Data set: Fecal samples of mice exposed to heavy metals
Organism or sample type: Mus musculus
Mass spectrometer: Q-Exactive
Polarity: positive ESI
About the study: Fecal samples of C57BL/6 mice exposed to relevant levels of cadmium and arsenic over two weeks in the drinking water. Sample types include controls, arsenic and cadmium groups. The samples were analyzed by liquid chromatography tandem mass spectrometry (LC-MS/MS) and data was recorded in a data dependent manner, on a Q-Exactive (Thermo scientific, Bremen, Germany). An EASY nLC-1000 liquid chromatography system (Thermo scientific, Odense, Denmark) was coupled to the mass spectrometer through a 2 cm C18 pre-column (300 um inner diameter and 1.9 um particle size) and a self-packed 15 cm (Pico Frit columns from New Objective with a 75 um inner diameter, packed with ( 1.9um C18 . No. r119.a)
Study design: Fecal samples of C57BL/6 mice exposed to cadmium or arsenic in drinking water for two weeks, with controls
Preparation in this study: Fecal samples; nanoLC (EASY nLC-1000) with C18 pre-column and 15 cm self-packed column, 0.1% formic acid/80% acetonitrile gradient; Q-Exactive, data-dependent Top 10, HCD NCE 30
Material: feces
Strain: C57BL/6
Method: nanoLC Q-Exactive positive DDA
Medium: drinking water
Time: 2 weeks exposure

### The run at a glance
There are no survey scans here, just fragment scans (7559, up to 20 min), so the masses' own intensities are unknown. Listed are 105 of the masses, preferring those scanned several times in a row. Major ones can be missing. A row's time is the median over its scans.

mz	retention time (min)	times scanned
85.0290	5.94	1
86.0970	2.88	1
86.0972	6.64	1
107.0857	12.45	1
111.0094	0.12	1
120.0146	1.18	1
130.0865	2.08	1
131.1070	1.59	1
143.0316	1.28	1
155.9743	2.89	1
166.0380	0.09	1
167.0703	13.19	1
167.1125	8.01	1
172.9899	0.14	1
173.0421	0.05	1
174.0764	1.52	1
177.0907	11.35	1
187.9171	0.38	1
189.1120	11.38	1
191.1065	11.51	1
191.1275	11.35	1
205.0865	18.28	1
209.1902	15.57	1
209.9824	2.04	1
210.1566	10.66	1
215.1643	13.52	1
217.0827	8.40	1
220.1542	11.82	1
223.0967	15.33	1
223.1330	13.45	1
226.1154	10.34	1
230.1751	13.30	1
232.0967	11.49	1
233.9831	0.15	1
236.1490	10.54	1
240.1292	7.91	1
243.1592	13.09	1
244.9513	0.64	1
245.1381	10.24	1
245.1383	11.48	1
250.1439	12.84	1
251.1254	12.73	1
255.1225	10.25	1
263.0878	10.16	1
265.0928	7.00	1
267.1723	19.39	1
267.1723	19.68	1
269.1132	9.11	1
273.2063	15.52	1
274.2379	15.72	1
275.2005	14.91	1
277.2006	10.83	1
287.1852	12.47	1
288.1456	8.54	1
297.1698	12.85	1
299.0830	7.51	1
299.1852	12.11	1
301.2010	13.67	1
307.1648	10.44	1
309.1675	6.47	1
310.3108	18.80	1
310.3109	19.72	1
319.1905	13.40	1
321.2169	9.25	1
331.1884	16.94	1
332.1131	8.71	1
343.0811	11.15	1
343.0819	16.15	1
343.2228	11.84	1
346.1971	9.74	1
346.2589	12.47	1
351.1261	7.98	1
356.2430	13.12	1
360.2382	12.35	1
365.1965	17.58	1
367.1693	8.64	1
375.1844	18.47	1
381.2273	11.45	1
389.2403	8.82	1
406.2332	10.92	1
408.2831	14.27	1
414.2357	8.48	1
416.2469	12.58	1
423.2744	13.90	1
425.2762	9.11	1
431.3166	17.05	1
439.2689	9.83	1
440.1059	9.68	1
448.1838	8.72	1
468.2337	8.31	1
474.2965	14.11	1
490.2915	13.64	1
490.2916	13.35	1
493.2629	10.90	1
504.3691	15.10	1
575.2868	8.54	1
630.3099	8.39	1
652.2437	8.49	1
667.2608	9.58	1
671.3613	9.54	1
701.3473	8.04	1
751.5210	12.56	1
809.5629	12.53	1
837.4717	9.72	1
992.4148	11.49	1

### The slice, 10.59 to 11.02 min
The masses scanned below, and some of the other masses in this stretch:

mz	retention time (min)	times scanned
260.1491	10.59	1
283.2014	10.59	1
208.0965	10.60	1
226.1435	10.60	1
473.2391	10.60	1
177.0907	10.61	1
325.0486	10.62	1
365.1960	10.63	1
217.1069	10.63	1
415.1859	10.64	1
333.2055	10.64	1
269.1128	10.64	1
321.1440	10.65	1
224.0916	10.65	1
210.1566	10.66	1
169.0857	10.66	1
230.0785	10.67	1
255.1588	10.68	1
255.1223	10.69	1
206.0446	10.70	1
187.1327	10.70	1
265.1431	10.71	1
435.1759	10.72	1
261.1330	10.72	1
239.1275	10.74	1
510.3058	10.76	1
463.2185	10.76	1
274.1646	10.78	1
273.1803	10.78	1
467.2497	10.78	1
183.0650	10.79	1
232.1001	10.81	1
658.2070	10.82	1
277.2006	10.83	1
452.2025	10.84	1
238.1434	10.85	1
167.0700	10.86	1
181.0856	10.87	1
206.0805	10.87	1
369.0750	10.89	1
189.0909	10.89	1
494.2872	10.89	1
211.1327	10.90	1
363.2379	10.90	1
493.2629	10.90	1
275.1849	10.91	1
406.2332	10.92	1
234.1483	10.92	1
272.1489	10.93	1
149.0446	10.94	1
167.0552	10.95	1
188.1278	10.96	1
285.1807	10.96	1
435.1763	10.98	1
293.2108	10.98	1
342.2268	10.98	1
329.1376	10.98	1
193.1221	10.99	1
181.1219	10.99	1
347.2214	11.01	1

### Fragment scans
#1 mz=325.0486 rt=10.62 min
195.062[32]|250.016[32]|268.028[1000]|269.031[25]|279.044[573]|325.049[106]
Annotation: Ranked ion formulas (unconfirmed): C13H13N2O6S+, score 0.88. If right, neutral C13H12N2O6S, [M+H]+. Under C13H13N2O6S+: peaks explained: 279.044 C12H11N2O4S+, 268.028 C11H10NO5S+. Losses from the precursor: CH2O2 to 279.044.

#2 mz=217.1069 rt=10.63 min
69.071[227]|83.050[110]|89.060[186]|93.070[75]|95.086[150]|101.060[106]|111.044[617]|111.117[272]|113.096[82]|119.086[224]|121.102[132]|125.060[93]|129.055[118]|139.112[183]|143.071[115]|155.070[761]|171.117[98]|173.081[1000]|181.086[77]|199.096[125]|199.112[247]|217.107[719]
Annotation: Tentative composition C10H17O5+. Class: Carboxylic acids and derivatives.
Ranked candidates: Lactone G (AA-DEG), O=C1CCCCC(=O)OCCOCCO1 as [M+H]+, p=13%; bis(2-hydroxyethyl) hexanedioate, O=C(CCCCC(=O)OCCO)OCCO as [M+H-H2O]+, p=3%; something else, p=84%
Assigned peaks: 69.071 C5H9+ (C5H8O5 lost); 83.050 C5H7O+ (C5H10O4 lost); 89.060 C4H9O2+ (C6H8O3 lost); 93.070 C7H9+ (C3H8O5 lost); 95.086 C7H11+ (C3H6O5 lost); 101.060 C5H9O2+ (C5H8O3 lost); 111.044 C6H7O2+ (C4H10O3 lost); 111.117 C8H15+ (C2H2O5 lost); 113.096 C7H13O+ (C3H4O4 lost); 119.086 C9H11+; 121.102 C9H13+ (CH4O5 lost); 125.060 C7H9O2+ (C3H8O3 lost); 129.055 C6H9O3+ (C4H8O2 lost); 139.112 C9H15O+ (CH2O4 lost); 143.071 C7H11O3+ (C3H6O2 lost); 155.070 C8H11O3+ (C2H6O2 lost); 173.081 C8H13O4+ (C2H4O lost); 181.086 C10H13O3+ (2 H2O lost); 199.096 C10H15O4+ (H2O lost); 217.107 C10H17O5+ (precursor)

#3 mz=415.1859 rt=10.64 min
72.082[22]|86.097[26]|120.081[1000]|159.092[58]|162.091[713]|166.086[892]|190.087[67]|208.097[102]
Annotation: Composition C22H27N2O6+; not identified further.
Assigned peaks: 120.081 C8H10N+; 159.092 C10H11N2+; 162.091 C10H12NO+; 166.086 C9H12NO2+; 190.087 C11H12NO2+; 208.097 C11H14NO3+

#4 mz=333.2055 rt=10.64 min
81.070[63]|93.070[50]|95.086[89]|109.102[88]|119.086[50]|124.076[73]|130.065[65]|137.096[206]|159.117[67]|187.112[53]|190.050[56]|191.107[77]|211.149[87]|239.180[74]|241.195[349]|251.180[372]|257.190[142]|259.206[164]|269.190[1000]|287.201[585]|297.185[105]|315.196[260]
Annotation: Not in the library, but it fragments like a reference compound (C=CC1(C)CC(O)C2(CCC3C(C)(C(=O)O)CCCC3(C)C2=O)C1) offset by -2.0157 = -H2. (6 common, 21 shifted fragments) So [M+H]+ of C20H28O4. Treat the relationship as a lead only.
Assigned peaks: 109.102 C8H13+; 119.086 C9H11+; 137.096 C9H13O+ (C11H16O3 lost); 159.117 C12H15+ (C8H14O4 lost); 191.107 C12H15O2+ (C8H14O2 lost); 211.149 C16H19+ (C4H10O4 lost); 241.195 C18H25+ (C2H4O4 lost); 251.180 C19H23+; 269.190 C19H25O+ (CH2O2 + H2O lost); 287.201 C19H27O2+ (CH2O2 lost); 297.185 C20H25O2+ (2 H2O lost); 315.196 C20H27O3+ (H2O lost)

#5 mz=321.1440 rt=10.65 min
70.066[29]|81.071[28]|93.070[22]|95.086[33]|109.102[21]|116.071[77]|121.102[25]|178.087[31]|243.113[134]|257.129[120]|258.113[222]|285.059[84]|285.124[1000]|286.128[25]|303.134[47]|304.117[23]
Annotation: C16H21N2O5+; most likely C16H20N2O5 as [M+H]+. No structure assigned.
Assigned peaks: 116.071 C5H10NO2+; 243.113 C14H15N2O2+ (C2H6O3 lost); 257.129 C15H17N2O2+ (CH2O2 + H2O lost); 258.113 C15H16NO3+ (CH5NO2 lost); 285.124 C16H17N2O3+ (2 H2O lost); 303.134 C16H19N2O4+ (H2O lost)

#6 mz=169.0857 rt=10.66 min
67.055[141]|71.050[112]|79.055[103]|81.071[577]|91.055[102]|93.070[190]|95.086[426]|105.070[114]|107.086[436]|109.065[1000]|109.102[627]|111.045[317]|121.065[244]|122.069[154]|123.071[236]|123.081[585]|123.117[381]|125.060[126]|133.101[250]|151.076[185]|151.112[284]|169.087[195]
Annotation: C9H13O3+; most likely C9H12O3 as [M+H]+. No structure assigned.
Assigned peaks: 67.055 C5H7+ (C4H6O3 lost); 71.050 C4H7O+ (C5H6O2 lost); 79.055 C6H7+ (C3H6O3 lost); 81.071 C6H9+ (C3H4O3 lost); 91.055 C7H7+ (C2H6O3 lost); 93.070 C7H9+ (C2H4O3 lost); 95.086 C7H11+ (C2H2O3 lost); 105.070 C8H9+ (CH2O2 + H2O lost); 107.086 C8H11+ (CH2O3 lost); 109.065 C7H9O+ (C2H4O2 lost); 111.045 C6H7O2+ (C3H6O lost); 121.065 C8H9O+ (CH4O2 lost); 123.081 C8H11O+ (CH2O2 lost); 125.060 C7H9O2+ (C2H4O lost); 151.076 C9H11O2+ (H2O lost); 169.087 C9H13O3+ (precursor)

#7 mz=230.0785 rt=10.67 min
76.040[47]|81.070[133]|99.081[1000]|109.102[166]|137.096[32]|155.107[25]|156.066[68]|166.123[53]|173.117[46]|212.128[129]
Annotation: Tentative composition C11H13NNaO3+. This ion alone may not settle the call.
Assigned peaks: 76.040 C2H6NO2+ (C9H7NaO lost); 81.070 C6H9+ (C5H4NNaO3 lost); 99.081 C6H11O+ (C5H2NNaO2 lost); 109.102 C8H13+ (C3NNaO3 lost); 156.066 C7H10NO3+ (C4H3Na lost)

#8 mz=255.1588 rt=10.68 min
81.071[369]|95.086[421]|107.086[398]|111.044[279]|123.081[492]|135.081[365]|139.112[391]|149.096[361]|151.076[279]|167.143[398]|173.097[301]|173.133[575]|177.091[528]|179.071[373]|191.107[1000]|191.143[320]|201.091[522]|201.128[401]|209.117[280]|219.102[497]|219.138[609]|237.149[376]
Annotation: Composition C14H23O4+; not identified further. A better scan would help confirm this.
Assigned peaks: 81.071 C6H9+ (C8H14O4 lost); 95.086 C7H11+ (C7H12O4 lost); 107.086 C8H11+ (C6H12O4 lost); 111.044 C6H7O2+ (C8H16O2 lost); 123.081 C8H11O+ (C6H12O3 lost); 135.081 C9H11O+ (C5H12O3 lost); 139.112 C9H15O+ (C5H8O3 lost); 149.096 C10H13O+ (C4H10O3 lost); 151.076 C9H11O2+ (C5H12O2 lost); 167.143 C11H19O+ (C3H4O3 lost); 173.097 C12H13O+; 173.133 C13H17+; 177.091 C11H13O2+; 191.107 C12H15O2+; 191.143 C13H19O+ (CH2O2 + H2O lost); 201.128 C14H17O+ (3 H2O lost); 219.138 C14H19O2+ (2 H2O lost); 237.149 C14H21O3+ (H2O lost)

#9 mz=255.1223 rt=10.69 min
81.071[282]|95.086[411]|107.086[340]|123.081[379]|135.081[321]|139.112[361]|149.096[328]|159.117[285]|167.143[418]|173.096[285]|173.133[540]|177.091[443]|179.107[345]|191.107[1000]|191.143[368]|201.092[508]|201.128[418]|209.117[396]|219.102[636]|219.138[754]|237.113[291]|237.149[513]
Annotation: C13H19O5+; most likely C13H18O5 as [M+H]+. No structure assigned.
Assigned peaks: 81.071 C6H9+ (C7H10O5 lost); 95.086 C7H11+ (C6H8O5 lost); 107.086 C8H11+ (C5H8O5 lost); 123.081 C8H11O+ (C5H8O4 lost); 135.081 C9H11O+ (C4H8O4 lost); 139.112 C9H15O+ (C4H4O4 lost); 149.096 C10H13O+ (C3H6O4 lost); 159.117 C12H15+ (CH4O5 lost); 167.143 C11H19O+ (C2O4 lost); 173.096 C12H13O+; 177.091 C11H13O2+ (C2H6O3 lost); 179.107 C11H15O2+ (C2H4O3 lost); 191.107 C12H15O2+ (CH2O2 + H2O lost); 201.092 C13H13O2+ (3 H2O lost); 219.102 C13H15O3+ (2 H2O lost); 237.113 C13H17O4+ (H2O lost)

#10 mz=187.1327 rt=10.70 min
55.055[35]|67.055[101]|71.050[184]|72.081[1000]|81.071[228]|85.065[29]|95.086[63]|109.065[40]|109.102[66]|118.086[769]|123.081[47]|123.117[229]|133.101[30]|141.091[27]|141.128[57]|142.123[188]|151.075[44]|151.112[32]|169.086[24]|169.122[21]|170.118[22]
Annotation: C10H19O3+; most likely C10H18O3 as [M+H]+. No structure assigned. Much of the strong signal is not assigned to this ion.

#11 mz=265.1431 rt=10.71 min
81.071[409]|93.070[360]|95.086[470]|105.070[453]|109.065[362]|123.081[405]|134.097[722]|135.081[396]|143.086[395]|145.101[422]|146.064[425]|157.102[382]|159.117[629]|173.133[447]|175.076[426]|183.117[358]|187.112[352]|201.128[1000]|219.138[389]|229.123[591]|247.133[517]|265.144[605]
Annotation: C15H21O4+; most likely C15H20O4 as [M+H]+. No structure assigned.
Assigned peaks: 81.071 C6H9+ (C9H12O4 lost); 93.070 C7H9+ (C8H12O4 lost); 95.086 C7H11+ (C8H10O4 lost); 105.070 C8H9+ (C7H12O4 lost); 109.065 C7H9O+ (C8H12O3 lost); 123.081 C8H11O+ (C7H10O3 lost); 135.081 C9H11O+ (C6H10O3 lost); 143.086 C11H11+ (C4H10O4 lost); 145.101 C11H13+ (C4H8O4 lost); 157.102 C12H13+ (C3H8O4 lost); 159.117 C12H15+ (C3H6O4 lost); 173.133 C13H17+ (C2H4O4 lost); 175.076 C11H11O2+ (C4H10O2 lost); 183.117 C14H15+; 187.112 C13H15O+ (C2H6O3 lost); 201.128 C14H17O+ (CH2O2 + H2O lost); 219.138 C14H19O2+ (CH2O2 lost); 229.123 C15H17O2+ (2 H2O lost); 247.133 C15H19O3+ (H2O lost); 265.144 C15H21O4+ (precursor)

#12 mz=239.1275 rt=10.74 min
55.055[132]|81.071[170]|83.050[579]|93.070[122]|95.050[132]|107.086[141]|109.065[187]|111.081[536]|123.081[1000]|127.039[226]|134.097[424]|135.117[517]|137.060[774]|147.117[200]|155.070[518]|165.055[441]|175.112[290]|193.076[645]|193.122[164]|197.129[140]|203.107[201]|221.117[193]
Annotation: Tentative composition C13H19O4+.
Assigned peaks: 55.055 C4H7+ (C9H12O4 lost); 81.071 C6H9+ (C7H10O4 lost); 83.050 C5H7O+ (C8H12O3 lost); 93.070 C7H9+ (C6H10O4 lost); 95.050 C6H7O+ (C7H12O3 lost); 107.086 C8H11+ (C5H8O4 lost); 109.065 C7H9O+ (C6H10O3 lost); 111.081 C7H11O+ (C6H8O3 lost); 123.081 C8H11O+ (C5H8O3 lost); 127.039 C6H7O3+ (C7H12O lost); 135.117 C10H15+ (C3H4O4 lost); 137.060 C8H9O2+ (C5H10O2 lost); 147.117 C11H15+ (C2H4O4 lost); 155.070 C8H11O3+ (C5H8O lost); 165.055 C9H9O3+ (C4H10O lost); 175.112 C12H15O+ (CH2O2 + H2O lost); 193.122 C12H17O2+ (CH2O2 lost); 203.107 C13H15O2+ (2 H2O lost); 221.117 C13H17O3+ (H2O lost)

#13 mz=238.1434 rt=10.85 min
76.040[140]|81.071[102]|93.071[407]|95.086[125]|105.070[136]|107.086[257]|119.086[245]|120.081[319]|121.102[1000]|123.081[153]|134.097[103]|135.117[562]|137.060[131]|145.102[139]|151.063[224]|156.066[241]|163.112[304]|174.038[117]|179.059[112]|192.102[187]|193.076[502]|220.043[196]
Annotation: Tentative composition C13H20NO3+.
Assigned peaks: 76.040 C2H6NO2+ (C11H14O lost); 81.071 C6H9+ (C7H11NO3 lost); 93.071 C7H9+ (C6H11NO3 lost); 95.086 C7H11+ (C6H9NO3 lost); 105.070 C8H9+ (C5H11NO3 lost); 107.086 C8H11+ (C5H9NO3 lost); 119.086 C9H11+ (C4H9NO3 lost); 120.081 C8H10N+ (C5H10O3 lost); 121.102 C9H13+ (C4H7NO3 lost); 123.081 C8H11O+ (C5H9NO2 lost); 134.097 C9H12N+ (C4H8O3 lost); 135.117 C10H15+ (C3H5NO3 lost); 137.060 C8H9O2+ (C5H11NO lost); 145.102 C11H13+ (C2H7NO3 lost); 151.063 C8H9NO2+•; 156.066 C7H10NO3+ (C6H10 lost); 163.112 C11H15O+ (C2H5NO2 lost); 192.102 C11H14NO2+ (C2H6O lost)

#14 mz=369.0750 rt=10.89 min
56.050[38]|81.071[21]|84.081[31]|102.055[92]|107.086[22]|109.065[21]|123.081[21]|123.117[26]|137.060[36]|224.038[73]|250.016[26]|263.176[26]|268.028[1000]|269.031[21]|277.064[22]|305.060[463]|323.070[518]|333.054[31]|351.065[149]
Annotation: Ranked ion formulas (unconfirmed): C15H17N2O7S+, score 0.85. If right, neutral C15H16N2O7S, [M+H]+. Under C15H17N2O7S+: assigned product ions: 351.065 C15H15N2O6S+, 323.070 C14H15N2O5S+, 305.060 C14H13N2O4S+, 268.028 C11H10NO5S+, 224.038 C10H10NO3S+, 102.055 C4H8NO2+. Losses from the precursor: H2O to 351.065, CH2O2 to 323.070, CH2O2 + H2O to 305.060.

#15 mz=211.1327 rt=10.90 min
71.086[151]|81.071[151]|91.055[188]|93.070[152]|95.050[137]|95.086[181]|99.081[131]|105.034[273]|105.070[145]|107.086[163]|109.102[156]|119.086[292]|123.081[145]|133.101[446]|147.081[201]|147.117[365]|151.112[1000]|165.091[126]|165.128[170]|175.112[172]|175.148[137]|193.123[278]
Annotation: Likely Jasmonic acid, CCC=CCC1C(=O)CCC1CC(=O)O (C12H18O3, [M+H]+).
Ranked candidates for C12H18O3 [M+H]+: Jasmonic acid, CCC=CCC1C(=O)CCC1CC(=O)O, p=78%; something else, p=22%
Assigned peaks: 71.086 C5H11+ (C7H8O3 lost); 81.071 C6H9+ (C6H10O3 lost); 91.055 C7H7+ (C5H12O3 lost); 93.070 C7H9+ (C5H10O3 lost); 95.050 C6H7O+ (C6H12O2 lost); 95.086 C7H11+ (C5H8O3 lost); 99.081 C6H11O+ (C6H8O2 lost); 105.034 C7H5O+; 105.070 C8H9+ (C4H10O3 lost); 107.086 C8H11+ (C4H8O3 lost); 109.102 C8H13+ (C4H6O3 lost); 119.086 C9H11+ (C3H8O3 lost); 123.081 C8H11O+ (C4H8O2 lost); 133.101 C10H13+ (C2H6O3 lost); 147.081 C10H11O+; 147.117 C11H15+ (CH2O2 + H2O lost); 151.112 C10H15O+ (C2H4O2 lost); 165.091 C10H13O2+ (C2H6O lost); 165.128 C11H17O+ (CH2O2 lost); 175.112 C12H15O+ (2 H2O lost); 193.123 C12H17O2+ (H2O lost)

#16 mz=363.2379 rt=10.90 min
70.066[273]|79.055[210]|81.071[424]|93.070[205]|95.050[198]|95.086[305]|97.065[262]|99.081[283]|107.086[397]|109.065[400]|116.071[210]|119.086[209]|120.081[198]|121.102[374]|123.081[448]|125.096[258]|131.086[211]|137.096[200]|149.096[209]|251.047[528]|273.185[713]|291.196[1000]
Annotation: By mass alone: 131.086 C10H11+, 121.102 C9H13+, 120.081 C8H10N+, 119.086 C9H11+, 116.071 C5H10NO2+, 107.086 C8H11+, 99.081 C6H11O+, 97.065 C6H9O+, 95.086 C7H11+, 95.050 C6H7O+, 93.070 C7H9+, 81.071 C6H9+, 79.055 C6H7+, 70.066 C4H8N+.

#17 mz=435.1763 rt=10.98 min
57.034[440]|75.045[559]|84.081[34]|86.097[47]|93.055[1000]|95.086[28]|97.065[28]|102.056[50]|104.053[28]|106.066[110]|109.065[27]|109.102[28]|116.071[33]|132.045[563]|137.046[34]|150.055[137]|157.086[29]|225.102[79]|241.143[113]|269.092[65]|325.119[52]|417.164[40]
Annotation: Tentative composition C21H27N2O8+.
Ranked candidates for C21H26N2O8 [M+H]+: O=C(Nc1ccc(Cc2ccc(NC(=O)OCC(O)CO)cc2)cc1)OCC(O)CO (in silico), p=18%; something else, p=82%
Assigned peaks: 57.034 C3H5O+; 75.045 C3H7O2+; 86.097 C5H12N+; 93.055 C3H9O3+; 102.056 C4H8NO2+; 106.066 C7H8N+; 132.045 C8H6NO+; 150.055 C8H8NO2+; 225.102 C14H13N2O+; 241.143 C13H21O4+ (C8H6N2O4 lost); 269.092 C15H13N2O3+ (C6H14O5 lost); 325.119 C18H17N2O4+

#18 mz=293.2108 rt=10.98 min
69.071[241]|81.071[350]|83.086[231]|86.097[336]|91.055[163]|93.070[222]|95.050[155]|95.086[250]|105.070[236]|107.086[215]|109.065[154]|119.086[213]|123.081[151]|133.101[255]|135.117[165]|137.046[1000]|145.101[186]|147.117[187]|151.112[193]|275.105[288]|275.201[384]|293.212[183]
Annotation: Losses from the precursor: H2O to 275.201. By mass alone: 147.117 C11H15+, 145.101 C11H13+, 135.117 C10H15+, 133.101 C10H13+, 119.086 C9H11+, 109.065 C7H9O+, 107.086 C8H11+, 105.070 C8H9+, 95.086 C7H11+, 95.050 C6H7O+, 93.070 C7H9+, 91.055 C7H7+, 86.097 C5H12N+, 83.086 C6H11+, 81.071 C6H9+, 69.071 C5H9+.

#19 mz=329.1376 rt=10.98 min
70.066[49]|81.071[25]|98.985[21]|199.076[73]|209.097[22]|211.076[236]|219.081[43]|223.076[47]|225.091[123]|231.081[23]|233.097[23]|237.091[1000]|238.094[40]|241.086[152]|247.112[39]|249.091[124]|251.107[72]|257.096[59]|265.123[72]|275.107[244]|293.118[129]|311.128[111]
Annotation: C19H21O5+; most likely C19H20O5 as [M+H]+. No structure assigned.
Ranked candidates for C19H20O5 [M+H]+: O=C1CCc2ccc(O)c(c2)-c2cc(ccc2O)CC(O)C(O)C1, p=7%; Casuarinondiol, O=C1CCC(O)Cc2ccc(O)c(c2)-c2cc(ccc2O)CC1O, p=6%; something else, p=87%
Assigned peaks: 199.076 C13H11O2+ (C6H10O3 lost); 211.076 C14H11O2+ (C5H10O3 lost); 219.081 C16H11O+; 223.076 C15H11O2+ (C4H10O3 lost); 225.091 C15H13O2+ (C4H8O3 lost); 237.091 C16H13O2+ (C3H8O3 lost); 241.086 C15H13O3+ (C4H8O2 lost); 249.091 C17H13O2+; 251.107 C17H15O2+ (C2H6O3 lost); 257.096 C19H13O+; 265.123 C18H17O2+ (CH2O2 + H2O lost); 275.107 C19H15O2+ (3 H2O lost); 293.118 C19H17O3+ (2 H2O lost); 311.128 C19H19O4+ (H2O lost)

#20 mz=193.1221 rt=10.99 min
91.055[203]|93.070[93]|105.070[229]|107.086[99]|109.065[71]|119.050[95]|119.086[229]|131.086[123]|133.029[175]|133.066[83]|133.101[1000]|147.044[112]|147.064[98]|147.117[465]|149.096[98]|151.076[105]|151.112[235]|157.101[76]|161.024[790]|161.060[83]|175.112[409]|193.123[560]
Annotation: Composition C12H17O2+; not identified further.
Assigned peaks: 91.055 C7H7+ (C5H10O2 lost); 93.070 C7H9+ (C5H8O2 lost); 105.070 C8H9+ (C4H8O2 lost); 107.086 C8H11+ (C4H6O2 lost); 109.065 C7H9O+ (C5H8O lost); 119.050 C8H7O+ (C4H10O lost); 119.086 C9H11+ (C3H6O2 lost); 131.086 C10H11+ (C2H6O2 lost); 133.066 C9H9O+ (C3H8O lost); 133.101 C10H13+ (C2H4O2 lost); 147.117 C11H15+ (CH2O2 lost); 149.096 C10H13O+ (C2H4O lost); 151.076 C9H11O2+ (C3H6 lost); 151.112 C10H15O+ (C2H2O lost); 157.101 C12H13+ (2 H2O lost); 175.112 C12H15O+ (H2O lost); 193.123 C12H17O2+ (precursor)

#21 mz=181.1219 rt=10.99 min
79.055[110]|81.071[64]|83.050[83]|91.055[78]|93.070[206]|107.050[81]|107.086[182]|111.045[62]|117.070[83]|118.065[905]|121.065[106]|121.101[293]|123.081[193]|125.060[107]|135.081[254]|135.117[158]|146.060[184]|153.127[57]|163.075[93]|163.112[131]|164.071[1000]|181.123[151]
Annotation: Composition C11H17O2+; not identified further.

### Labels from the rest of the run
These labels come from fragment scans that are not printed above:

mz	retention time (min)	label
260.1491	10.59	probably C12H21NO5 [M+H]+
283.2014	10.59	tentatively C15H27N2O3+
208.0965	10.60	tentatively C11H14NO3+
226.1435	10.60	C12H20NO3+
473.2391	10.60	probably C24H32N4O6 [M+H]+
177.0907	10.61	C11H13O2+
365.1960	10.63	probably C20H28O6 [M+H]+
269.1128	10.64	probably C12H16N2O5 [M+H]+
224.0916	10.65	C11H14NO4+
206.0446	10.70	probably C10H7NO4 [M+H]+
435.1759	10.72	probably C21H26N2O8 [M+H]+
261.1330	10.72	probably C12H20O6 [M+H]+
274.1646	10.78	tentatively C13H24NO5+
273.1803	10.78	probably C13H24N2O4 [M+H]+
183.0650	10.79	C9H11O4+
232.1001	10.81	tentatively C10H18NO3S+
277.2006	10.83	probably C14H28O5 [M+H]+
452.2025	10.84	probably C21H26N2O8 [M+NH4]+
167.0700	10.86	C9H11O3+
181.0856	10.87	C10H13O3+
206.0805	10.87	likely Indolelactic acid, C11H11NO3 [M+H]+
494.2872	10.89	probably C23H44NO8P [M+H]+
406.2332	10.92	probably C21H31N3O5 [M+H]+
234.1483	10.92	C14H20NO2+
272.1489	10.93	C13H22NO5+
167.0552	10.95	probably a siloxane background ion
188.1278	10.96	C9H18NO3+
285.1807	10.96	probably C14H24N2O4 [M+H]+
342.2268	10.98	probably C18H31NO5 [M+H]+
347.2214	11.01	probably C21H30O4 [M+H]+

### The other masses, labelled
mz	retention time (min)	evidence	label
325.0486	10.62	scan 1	unknown
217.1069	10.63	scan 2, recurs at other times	tentatively C10H17O5+ (perhaps background, or a peak's tail)
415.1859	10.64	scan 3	C22H27N2O6+
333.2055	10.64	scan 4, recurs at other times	probably C20H28O4 [M+H]+ (perhaps background, or a peak's tail)
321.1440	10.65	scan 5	probably C16H20N2O5 [M+H]+
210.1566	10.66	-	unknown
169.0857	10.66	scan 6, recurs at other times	probably C9H12O3 [M+H]+ (perhaps background, or a peak's tail)
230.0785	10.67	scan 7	tentatively C11H13NNaO3+
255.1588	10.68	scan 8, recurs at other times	probably C14H23O4+ (perhaps background, or a peak's tail)
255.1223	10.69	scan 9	probably C13H18O5 [M+H]+
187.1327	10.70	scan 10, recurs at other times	probably C10H18O3 [M+H]+ (the spectrum may be mixed) (perhaps background, or a peak's tail)
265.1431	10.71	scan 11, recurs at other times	probably C15H20O4 [M+H]+ (perhaps background, or a peak's tail)
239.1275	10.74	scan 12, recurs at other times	tentatively C13H19O4+ (perhaps background, or a peak's tail)
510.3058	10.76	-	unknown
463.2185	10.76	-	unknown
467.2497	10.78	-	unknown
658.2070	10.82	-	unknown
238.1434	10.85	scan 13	tentatively C13H20NO3+
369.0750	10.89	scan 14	unknown
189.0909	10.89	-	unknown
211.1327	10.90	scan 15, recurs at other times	likely Jasmonic acid, C12H18O3 [M+H]+ (perhaps background, or a peak's tail)
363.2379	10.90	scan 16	unknown
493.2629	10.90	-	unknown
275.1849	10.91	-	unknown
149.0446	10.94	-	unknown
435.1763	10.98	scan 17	tentatively C21H27N2O8+
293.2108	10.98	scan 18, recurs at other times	unknown (perhaps background, or a peak's tail)
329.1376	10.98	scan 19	probably C19H20O5 [M+H]+
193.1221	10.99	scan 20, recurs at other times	C12H17O2+ (perhaps background, or a peak's tail)
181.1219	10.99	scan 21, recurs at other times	probably C11H17O2+ (perhaps background, or a peak's tail)